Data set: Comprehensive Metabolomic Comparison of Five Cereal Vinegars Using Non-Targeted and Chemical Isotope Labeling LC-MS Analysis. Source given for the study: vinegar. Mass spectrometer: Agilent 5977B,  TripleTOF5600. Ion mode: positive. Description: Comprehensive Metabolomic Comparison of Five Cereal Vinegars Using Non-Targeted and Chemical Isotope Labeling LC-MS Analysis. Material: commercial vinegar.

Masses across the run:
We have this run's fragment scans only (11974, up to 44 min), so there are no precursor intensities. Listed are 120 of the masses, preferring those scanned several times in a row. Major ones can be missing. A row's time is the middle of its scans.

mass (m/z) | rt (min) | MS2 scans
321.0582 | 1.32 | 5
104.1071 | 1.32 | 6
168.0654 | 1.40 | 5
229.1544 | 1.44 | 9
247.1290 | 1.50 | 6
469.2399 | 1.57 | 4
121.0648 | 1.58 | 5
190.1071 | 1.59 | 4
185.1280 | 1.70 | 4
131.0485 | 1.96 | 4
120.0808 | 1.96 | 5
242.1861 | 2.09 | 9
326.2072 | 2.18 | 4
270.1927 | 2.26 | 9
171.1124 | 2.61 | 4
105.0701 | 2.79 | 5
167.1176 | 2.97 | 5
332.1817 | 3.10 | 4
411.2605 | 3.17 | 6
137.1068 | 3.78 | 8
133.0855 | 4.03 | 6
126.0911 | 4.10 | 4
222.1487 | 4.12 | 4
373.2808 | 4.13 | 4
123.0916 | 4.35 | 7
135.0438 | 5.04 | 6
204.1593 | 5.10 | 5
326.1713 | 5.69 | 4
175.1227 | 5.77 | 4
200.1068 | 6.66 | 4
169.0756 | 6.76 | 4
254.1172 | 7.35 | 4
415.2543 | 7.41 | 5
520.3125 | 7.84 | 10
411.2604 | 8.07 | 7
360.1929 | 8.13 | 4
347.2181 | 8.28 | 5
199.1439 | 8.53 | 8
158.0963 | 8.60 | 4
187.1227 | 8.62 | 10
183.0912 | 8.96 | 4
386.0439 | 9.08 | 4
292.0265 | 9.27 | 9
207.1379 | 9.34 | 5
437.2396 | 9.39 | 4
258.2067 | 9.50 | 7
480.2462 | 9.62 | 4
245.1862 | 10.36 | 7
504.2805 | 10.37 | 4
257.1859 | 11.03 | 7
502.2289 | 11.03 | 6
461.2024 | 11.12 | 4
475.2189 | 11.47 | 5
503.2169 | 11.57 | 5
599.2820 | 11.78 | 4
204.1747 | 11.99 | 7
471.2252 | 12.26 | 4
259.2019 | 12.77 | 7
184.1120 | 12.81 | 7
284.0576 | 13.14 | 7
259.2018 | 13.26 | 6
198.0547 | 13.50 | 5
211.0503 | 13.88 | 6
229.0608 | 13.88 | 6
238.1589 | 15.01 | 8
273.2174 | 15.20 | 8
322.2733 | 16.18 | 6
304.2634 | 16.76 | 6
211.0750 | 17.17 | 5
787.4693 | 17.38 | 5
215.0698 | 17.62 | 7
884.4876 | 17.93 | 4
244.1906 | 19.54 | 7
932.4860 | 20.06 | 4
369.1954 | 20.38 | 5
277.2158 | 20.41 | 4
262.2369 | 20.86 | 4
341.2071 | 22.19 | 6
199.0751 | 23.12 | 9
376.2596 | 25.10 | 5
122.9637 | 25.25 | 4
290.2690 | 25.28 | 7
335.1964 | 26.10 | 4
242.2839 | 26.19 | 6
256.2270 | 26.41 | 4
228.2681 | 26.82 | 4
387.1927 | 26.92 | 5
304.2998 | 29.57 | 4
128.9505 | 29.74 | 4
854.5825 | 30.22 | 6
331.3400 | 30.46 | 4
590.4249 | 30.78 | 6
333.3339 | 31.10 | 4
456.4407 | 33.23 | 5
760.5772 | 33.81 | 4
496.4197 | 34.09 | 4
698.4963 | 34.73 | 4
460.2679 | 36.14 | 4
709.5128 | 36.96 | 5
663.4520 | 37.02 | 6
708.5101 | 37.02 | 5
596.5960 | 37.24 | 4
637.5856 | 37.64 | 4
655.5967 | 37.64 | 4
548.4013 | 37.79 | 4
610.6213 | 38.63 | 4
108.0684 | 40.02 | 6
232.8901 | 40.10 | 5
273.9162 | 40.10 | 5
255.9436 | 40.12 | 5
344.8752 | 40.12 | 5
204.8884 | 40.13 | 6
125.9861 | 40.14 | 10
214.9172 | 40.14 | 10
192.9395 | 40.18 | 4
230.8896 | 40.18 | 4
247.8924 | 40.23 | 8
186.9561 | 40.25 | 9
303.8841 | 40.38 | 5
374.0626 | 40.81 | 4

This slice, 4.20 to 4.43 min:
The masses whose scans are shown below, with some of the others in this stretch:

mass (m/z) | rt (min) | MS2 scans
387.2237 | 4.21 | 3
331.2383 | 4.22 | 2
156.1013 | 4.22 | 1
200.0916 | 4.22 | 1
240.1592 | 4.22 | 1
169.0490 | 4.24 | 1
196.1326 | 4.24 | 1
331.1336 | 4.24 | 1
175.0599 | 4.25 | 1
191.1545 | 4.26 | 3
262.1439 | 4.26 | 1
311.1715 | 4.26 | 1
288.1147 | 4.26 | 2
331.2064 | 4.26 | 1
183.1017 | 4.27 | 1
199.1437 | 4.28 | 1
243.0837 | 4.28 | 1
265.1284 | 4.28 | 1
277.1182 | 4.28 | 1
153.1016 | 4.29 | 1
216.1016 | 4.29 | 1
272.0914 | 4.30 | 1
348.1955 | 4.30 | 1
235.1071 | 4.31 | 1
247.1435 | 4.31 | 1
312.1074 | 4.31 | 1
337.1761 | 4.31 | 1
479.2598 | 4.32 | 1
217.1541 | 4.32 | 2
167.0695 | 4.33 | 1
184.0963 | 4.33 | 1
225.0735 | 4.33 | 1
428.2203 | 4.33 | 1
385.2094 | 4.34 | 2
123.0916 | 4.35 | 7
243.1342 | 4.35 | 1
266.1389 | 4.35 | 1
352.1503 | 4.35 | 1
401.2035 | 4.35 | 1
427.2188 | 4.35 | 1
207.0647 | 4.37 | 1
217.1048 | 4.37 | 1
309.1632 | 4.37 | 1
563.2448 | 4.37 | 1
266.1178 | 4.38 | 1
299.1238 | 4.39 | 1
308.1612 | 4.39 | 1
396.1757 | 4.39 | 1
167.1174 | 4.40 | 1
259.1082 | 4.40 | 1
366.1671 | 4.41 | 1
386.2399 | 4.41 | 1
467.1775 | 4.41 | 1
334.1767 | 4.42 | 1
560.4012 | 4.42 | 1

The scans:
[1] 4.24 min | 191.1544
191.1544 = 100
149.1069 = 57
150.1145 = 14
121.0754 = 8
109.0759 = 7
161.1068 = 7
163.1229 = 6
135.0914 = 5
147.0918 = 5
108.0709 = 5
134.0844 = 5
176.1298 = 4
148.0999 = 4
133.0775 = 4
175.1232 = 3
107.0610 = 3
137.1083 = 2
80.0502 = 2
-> C12H19N2+; most likely C12H18N2 as [M+H]+. No structure assigned. Confidence 0.70.
Fragment ions:
191.1544 = precursor
175.1232 = C11H15N2+ (CH4 lost)
163.1229 = C10H15N2+ (C2H4 lost)
161.1068 = C10H13N2+ (C2H6 lost)
150.1145 = C9H14N2+•
149.1069 = C9H13N2+ (C3H6 lost)
147.0918 = C9H11N2+ (C3H8 lost)
137.1083 = C8H13N2+ (C4H6 lost)
135.0914 = C8H11N2+ (C4H8 lost)
121.0754 = C7H9N2+ (C5H10 lost)
109.0759 = C6H9N2+ (C6H10 lost)
107.0610 = C6H7N2+ (C6H12 lost)

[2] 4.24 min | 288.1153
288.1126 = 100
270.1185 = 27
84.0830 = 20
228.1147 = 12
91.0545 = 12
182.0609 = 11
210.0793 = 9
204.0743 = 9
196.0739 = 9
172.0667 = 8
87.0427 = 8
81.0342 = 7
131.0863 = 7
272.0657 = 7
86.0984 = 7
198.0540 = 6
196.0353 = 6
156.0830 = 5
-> Small ions: 131.0863 C10H11+, 91.0545 C7H7+, 81.0342 C5H5O+. Commonly read as 91.0545 (benzyl or tropylium), though other structures fit.

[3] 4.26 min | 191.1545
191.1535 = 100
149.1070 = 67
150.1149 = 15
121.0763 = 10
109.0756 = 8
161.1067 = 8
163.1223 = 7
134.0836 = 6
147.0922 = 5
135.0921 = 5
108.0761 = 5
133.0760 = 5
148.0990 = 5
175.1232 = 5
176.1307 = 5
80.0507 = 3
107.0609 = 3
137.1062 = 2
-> The ion is C12H19N2+. Confidence 0.99.
Fragment ions:
191.1535 = precursor
175.1232 = C11H15N2+ (CH4 lost)
163.1223 = C10H15N2+ (C2H4 lost)
161.1067 = C10H13N2+ (C2H6 lost)
150.1149 = C9H14N2+•
149.1070 = C9H13N2+ (C3H6 lost)
147.0922 = C9H11N2+ (C3H8 lost)
135.0921 = C8H11N2+ (C4H8 lost)
133.0760 = C8H9N2+ (C4H10 lost)
121.0763 = C7H9N2+ (C5H10 lost)
109.0756 = C6H9N2+ (C6H10 lost)
107.0609 = C6H7N2+ (C6H12 lost)
80.0507 = C5H6N+ (C7H13N lost)

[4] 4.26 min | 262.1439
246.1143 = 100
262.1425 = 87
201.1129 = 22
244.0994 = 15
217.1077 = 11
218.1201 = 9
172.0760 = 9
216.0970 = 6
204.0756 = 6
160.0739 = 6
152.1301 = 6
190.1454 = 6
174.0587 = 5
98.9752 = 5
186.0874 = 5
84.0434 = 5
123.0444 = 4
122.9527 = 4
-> C15H20NO3+; most likely C15H19NO3 as [M+H]+. No structure assigned. Confidence 0.83.
Fragment ions:
262.1425 = precursor
246.1143 = C14H16NO3+ (CH4 lost)
172.0760 = C11H10NO+ (C4H10O2 lost)
123.0444 = C7H7O2+ (C8H13NO lost)
84.0434 = C4H6NO+ (C11H14O2 lost)

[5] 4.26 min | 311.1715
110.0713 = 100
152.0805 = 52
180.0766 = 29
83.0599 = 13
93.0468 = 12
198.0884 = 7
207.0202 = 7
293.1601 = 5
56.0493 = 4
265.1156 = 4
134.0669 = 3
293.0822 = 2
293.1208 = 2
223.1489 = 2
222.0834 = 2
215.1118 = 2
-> C14H23N4O4+; most likely C14H22N4O4 as [M+H]+. No structure assigned. Confidence 0.97. Class: Carboxylic acids and derivatives.
Fragment ions:
293.1601 = C14H21N4O3+ (H2O lost)
198.0884 = C8H12N3O3+ (C6H11NO lost)
180.0766 = C8H10N3O2+ (C6H13NO2 lost)
110.0713 = C5H8N3+
83.0599 = C4H7N2+
56.0493 = C3H6N+

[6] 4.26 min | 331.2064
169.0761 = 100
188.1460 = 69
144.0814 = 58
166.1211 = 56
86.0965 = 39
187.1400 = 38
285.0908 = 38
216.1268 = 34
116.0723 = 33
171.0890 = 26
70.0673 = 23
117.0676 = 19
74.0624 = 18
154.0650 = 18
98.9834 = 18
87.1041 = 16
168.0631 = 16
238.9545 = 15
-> Small ions: 86.0965 C5H12N+. Commonly read as 86.0965 (leucine or isoleucine immonium), though other structures fit.

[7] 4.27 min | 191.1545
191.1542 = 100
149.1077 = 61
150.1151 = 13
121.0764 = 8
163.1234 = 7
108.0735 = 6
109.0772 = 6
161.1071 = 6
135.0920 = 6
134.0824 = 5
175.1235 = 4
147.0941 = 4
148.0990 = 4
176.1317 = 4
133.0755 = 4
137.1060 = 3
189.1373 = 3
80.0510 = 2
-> The ion is C12H19N2+. Confidence 0.99.
Fragment ions:
191.1542 = precursor
175.1235 = C11H15N2+ (CH4 lost)
163.1234 = C10H15N2+ (C2H4 lost)
161.1071 = C10H13N2+ (C2H6 lost)
150.1151 = C9H14N2+•
149.1077 = C9H13N2+ (C3H6 lost)
135.0920 = C8H11N2+ (C4H8 lost)
133.0755 = C8H9N2+ (C4H10 lost)
121.0764 = C7H9N2+ (C5H10 lost)
109.0772 = C6H9N2+ (C6H10 lost)

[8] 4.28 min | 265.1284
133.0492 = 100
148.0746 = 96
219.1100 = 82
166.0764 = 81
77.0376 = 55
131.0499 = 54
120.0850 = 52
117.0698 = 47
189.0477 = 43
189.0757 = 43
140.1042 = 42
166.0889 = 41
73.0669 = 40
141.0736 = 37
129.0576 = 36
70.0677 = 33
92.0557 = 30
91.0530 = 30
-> No annotation.

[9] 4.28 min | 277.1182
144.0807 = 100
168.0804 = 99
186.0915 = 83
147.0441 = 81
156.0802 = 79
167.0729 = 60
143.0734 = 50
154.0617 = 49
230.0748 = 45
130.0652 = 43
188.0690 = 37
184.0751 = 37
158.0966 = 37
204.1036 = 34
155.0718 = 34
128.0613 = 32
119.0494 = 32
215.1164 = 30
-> Ranked ion formulas (unconfirmed): C14H17N2O4+, score 0.76. If right, neutral C14H16N2O4, [M+H]+. Assuming C14H17N2O4+: assigned product ions: 204.1036 C12H14NO2+, 186.0915 C12H12NO+, 184.0751 C12H10NO+, 168.0804 C12H10N+, 158.0966 C11H12N+, 156.0802 C11H10N+, 147.0441 C9H7O2+, 144.0807 C10H10N+, 130.0652 C9H8N+, 119.0494 C8H7O+. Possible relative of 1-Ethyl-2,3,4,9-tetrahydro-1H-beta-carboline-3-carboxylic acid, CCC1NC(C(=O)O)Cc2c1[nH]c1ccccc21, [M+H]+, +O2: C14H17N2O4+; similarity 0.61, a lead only.

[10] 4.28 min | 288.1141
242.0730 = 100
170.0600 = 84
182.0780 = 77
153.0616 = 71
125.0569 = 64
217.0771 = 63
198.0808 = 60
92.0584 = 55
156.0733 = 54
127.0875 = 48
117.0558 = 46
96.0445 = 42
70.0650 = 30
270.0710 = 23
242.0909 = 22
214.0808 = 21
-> Precursor loses C2H6O to 242.0730, C5H8O4 to 156.0733. Small ions: 127.0875 C6H11N2O+, 70.0650 C4H8N+. Commonly read as 70.0650 (proline immonium), though other structures fit.

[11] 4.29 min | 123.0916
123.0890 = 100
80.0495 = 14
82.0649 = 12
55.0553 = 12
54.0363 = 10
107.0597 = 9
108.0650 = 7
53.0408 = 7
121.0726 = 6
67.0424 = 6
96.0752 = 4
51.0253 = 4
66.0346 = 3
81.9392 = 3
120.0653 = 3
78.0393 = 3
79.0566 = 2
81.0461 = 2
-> Precursor loses C3H6 to 81.0461. Small ions: 82.0649 C5H8N+, 80.0495 C5H6N+, 66.0346 C4H4N+, 55.0553 C4H7+. Ranked ion formulas (unconfirmed): C7H11N2+, score 0.32.

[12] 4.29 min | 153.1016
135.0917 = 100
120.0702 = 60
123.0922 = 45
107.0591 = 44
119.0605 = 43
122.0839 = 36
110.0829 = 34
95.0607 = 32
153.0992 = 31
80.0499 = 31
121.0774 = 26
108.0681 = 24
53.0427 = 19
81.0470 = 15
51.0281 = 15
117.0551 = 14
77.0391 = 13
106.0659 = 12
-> C8H13N2O+; most likely C8H12N2O as [M+H]+. No structure assigned. Confidence 0.92.
Fragment ions:
135.0917 = C8H11N2+ (H2O lost)
123.0922 = C7H11N2+ (CH2O lost)
122.0839 = C7H10N2+•
119.0605 = C7H7N2+
108.0681 = C6H8N2+•
106.0659 = C7H8N+ (CH5NO lost)
95.0607 = C5H7N2+ (C3H6O lost)
80.0499 = C5H6N+ (C3H7NO lost)
77.0391 = C6H5+ (C2H8N2O lost)

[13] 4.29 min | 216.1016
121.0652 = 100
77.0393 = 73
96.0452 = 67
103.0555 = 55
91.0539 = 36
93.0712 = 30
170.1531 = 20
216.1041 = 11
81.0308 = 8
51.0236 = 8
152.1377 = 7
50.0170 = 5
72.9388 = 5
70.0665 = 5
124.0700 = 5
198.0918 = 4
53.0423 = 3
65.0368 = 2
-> C13H14NO2+; most likely C13H13NO2 as [M+H]+. No structure assigned. Confidence 0.77.
Fragment ions:
216.1041 = precursor
198.0918 = C13H12NO+ (H2O lost)
121.0652 = C8H9O+ (C5H5NO lost)
103.0555 = C8H7+ (C5H7NO2 lost)
96.0452 = C5H6NO+ (C8H8O lost)
91.0539 = C7H7+ (C6H7NO2 lost)
77.0393 = C6H5+ (C7H9NO2 lost)
51.0236 = C4H3+ (C9H11NO2 lost)

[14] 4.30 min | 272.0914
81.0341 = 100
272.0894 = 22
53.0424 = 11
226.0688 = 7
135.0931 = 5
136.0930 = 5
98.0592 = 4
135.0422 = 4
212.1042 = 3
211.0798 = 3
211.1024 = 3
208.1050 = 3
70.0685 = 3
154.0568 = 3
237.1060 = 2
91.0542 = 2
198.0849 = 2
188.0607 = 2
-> The ion is C15H14NO4+. This ion alone may not settle the call. Confidence 0.94.
Fragment ions:
272.0894 = precursor
98.0592 = C5H8NO+ (C10H6O3 lost)
81.0341 = C5H5O+ (C10H9NO3 lost)

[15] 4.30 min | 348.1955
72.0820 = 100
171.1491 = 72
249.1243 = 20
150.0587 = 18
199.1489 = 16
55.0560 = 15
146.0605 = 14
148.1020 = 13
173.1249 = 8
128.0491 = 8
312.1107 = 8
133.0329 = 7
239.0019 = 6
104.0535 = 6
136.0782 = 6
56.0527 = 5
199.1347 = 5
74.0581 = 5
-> C15H30N3O4S+; most likely C15H29N3O4S as [M+H]+. No structure assigned. Confidence 0.95.
Chance of each structure for C15H29N3O4S [M+H]+:
Val-Val-Met, CSCCC(NC(=O)C(NC(=O)C(N)C(C)C)C(C)C)C(=O)O, p=0.39
other, p=0.61
Fragment ions:
171.1491 = C9H19N2O+ (C6H11NO3S lost)
150.0587 = C5H12NO2S+ (C10H18N2O2 lost)
146.0605 = C9H8NO+
136.0782 = C5H14NOS+
133.0329 = C5H9O2S+
128.0491 = C9H6N+
104.0535 = C4H10NS+
72.0820 = C4H10N+

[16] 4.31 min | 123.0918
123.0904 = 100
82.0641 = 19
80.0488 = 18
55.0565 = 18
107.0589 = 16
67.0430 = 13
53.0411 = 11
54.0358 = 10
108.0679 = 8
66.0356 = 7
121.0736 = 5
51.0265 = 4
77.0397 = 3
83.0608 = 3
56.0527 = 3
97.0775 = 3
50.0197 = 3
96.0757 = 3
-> Small ions: 83.0608 C4H7N2+, 77.0397 C6H5+.

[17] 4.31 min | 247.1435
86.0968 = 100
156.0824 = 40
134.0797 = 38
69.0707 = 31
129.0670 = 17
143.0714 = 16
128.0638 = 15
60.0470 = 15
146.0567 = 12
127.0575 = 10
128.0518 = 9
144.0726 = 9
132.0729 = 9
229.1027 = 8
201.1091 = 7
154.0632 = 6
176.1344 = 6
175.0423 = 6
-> Best ion formula, uncertain: C14H19N2O2+. Confidence 0.85.
Fragment ions:
129.0670 = C5H9N2O2+ (C9H10 lost)
86.0968 = C5H12N+ (C9H7NO2 lost)
69.0707 = C5H9+ (C9H10N2O2 lost)

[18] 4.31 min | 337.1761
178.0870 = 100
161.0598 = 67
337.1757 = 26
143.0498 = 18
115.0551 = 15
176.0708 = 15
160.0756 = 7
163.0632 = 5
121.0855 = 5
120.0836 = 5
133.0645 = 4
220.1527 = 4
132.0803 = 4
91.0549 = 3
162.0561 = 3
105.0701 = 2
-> C17H25N2O5+; most likely C17H24N2O5 as [M+H]+. No structure assigned. Confidence 0.99. Class: Carboxylic acids and derivatives.
Chance of each structure for C17H24N2O5 [M+H]+:
CCC(C)C(NC(=O)C1Cc2cc(O)c(O)cc2C(C)N1)C(=O)O (in silico), p=0.07
CC(C)CC(NC(=O)C1Cc2cc(O)c(O)cc2C(C)N1)C(=O)O (in silico), p=0.03
other, p=0.90
Fragment ions:
337.1757 = precursor
178.0870 = C10H12NO2+ (C7H13NO3 lost)
176.0708 = C10H10NO2+ (C7H15NO3 lost)
161.0598 = C10H9O2+ (C7H16N2O3 lost)
160.0756 = C10H10NO+ (C7H15NO4 lost)
143.0498 = C10H7O+ (C7H18N2O4 lost)
133.0645 = C9H9O+
121.0855 = C5H13O3+
115.0551 = C9H7+

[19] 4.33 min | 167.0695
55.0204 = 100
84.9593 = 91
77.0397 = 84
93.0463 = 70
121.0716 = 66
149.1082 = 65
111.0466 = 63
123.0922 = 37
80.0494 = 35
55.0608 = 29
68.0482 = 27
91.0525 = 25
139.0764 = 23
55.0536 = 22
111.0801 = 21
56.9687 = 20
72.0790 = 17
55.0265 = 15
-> Small ions: 139.0764 C8H11O2+, 77.0397 C6H5+, 55.0536 C4H7+.

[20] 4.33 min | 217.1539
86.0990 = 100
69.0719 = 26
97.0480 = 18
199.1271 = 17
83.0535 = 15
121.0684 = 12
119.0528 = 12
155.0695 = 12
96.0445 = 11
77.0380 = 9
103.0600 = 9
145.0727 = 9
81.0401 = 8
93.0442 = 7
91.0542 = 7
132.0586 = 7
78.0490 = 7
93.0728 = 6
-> Best ion formula, uncertain: C10H21N2O3+. Much of the strong signal is not assigned to this ion.

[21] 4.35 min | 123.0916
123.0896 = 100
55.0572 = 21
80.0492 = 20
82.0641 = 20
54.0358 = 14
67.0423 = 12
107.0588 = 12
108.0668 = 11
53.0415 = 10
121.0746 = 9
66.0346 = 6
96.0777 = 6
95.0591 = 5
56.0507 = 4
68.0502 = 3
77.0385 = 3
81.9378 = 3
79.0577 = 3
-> Small ions: 80.0492 C5H6N+, 77.0385 C6H5+, 68.0502 C4H6N+, 66.0346 C4H4N+, 56.0507 C3H6N+.

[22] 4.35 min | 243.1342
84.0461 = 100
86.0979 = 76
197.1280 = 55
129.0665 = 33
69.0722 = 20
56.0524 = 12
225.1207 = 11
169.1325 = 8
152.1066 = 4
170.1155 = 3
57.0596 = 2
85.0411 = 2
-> Best ion formula, uncertain: C11H19N2O4+. This ion alone may not settle the call.

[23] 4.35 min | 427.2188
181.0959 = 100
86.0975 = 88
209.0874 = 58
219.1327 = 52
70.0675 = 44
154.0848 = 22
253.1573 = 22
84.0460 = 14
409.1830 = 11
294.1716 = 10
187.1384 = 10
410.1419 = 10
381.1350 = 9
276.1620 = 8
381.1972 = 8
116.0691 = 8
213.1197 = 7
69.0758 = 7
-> C19H31N4O7+; most likely C19H30N4O7 as [M+H]+. No structure assigned. Confidence 0.94. Class: Polypeptides.
Fragment ions:
409.1830 = C19H27N3O7+•
294.1716 = C16H24NO4+ (C3H7N3O3 lost)
219.1327 = C9H19N2O4+
213.1197 = C5H17N4O5+
209.0874 = C5H13N4O5+
154.0848 = C6H10N4O+•
86.0975 = C5H12N+

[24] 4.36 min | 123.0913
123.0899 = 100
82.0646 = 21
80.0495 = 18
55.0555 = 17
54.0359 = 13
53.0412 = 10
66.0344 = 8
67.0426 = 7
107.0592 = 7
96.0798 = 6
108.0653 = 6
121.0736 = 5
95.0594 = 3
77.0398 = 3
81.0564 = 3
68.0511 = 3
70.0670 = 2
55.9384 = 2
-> Precursor loses HCN to 96.0798, C2H4 to 95.0594. Small ions: 82.0646 C5H8N+, 80.0495 C5H6N+, 77.0398 C6H5+, 66.0344 C4H4N+.

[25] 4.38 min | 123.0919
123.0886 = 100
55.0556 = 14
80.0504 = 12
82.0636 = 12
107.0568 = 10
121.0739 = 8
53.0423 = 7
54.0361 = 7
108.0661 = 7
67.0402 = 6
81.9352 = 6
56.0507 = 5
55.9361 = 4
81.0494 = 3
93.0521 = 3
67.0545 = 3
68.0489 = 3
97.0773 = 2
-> Small ions: 97.0773 C5H9N2+, 80.0504 C5H6N+, 67.0545 C5H7+.

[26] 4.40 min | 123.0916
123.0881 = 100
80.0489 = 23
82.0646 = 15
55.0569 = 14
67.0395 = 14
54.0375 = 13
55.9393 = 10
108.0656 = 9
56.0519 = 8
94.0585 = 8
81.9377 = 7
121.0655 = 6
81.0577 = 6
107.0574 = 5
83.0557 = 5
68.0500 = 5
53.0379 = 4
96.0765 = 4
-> Small ions: 82.0646 C5H8N+, 68.0500 C4H6N+.

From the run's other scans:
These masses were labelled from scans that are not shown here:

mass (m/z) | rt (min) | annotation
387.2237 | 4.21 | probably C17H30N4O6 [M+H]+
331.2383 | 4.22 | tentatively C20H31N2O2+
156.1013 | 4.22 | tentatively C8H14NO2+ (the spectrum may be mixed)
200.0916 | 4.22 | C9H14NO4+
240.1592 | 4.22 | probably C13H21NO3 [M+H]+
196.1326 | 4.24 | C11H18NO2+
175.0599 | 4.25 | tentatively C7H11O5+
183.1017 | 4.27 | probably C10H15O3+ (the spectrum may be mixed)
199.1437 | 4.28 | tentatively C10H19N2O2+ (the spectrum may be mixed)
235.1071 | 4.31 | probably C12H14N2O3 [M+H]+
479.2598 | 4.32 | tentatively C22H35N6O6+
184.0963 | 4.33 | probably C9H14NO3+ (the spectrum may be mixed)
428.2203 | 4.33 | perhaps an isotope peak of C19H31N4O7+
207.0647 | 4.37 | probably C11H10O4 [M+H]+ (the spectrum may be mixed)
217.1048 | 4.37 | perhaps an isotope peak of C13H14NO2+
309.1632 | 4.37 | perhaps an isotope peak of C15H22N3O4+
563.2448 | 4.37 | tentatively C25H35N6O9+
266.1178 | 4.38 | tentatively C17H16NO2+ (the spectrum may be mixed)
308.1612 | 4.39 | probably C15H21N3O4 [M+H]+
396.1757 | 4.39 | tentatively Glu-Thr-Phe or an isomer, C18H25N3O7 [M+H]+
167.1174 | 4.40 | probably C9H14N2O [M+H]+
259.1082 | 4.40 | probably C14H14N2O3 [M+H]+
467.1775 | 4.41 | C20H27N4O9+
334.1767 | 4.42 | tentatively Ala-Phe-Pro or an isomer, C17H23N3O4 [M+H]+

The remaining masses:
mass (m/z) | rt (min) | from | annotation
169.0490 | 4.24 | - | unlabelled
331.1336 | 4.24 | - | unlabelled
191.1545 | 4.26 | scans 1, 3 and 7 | probably C12H18N2 [M+H]+
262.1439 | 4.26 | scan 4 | probably C15H19NO3 [M+H]+
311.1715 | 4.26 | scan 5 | probably C14H22N4O4 [M+H]+
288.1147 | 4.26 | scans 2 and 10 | unlabelled
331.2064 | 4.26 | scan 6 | unlabelled
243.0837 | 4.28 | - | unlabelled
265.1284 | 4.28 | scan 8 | unlabelled
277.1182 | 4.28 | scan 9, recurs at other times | unlabelled (perhaps background, or a peak's tail)
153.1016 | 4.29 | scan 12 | probably C8H12N2O [M+H]+
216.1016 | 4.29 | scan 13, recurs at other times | probably C13H13NO2 [M+H]+ (perhaps background, or a peak's tail)
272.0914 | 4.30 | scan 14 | probably C15H14NO4+
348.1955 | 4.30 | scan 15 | probably C15H29N3O4S [M+H]+
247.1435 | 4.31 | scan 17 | tentatively C14H19N2O2+
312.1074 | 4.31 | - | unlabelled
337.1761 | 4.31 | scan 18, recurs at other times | probably C17H24N2O5 [M+H]+ (perhaps background, or a peak's tail)
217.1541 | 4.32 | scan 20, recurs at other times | tentatively C10H21N2O3+ (the spectrum may be mixed) (perhaps background, or a peak's tail)
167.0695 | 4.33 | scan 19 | unlabelled
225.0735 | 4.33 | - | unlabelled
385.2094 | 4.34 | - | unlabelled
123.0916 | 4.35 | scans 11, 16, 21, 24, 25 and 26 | unlabelled
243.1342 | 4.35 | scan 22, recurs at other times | tentatively C11H19N2O4+ (perhaps background, or a peak's tail)
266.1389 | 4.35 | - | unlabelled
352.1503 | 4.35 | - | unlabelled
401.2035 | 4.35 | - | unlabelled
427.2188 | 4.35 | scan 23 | probably C19H30N4O7 [M+H]+
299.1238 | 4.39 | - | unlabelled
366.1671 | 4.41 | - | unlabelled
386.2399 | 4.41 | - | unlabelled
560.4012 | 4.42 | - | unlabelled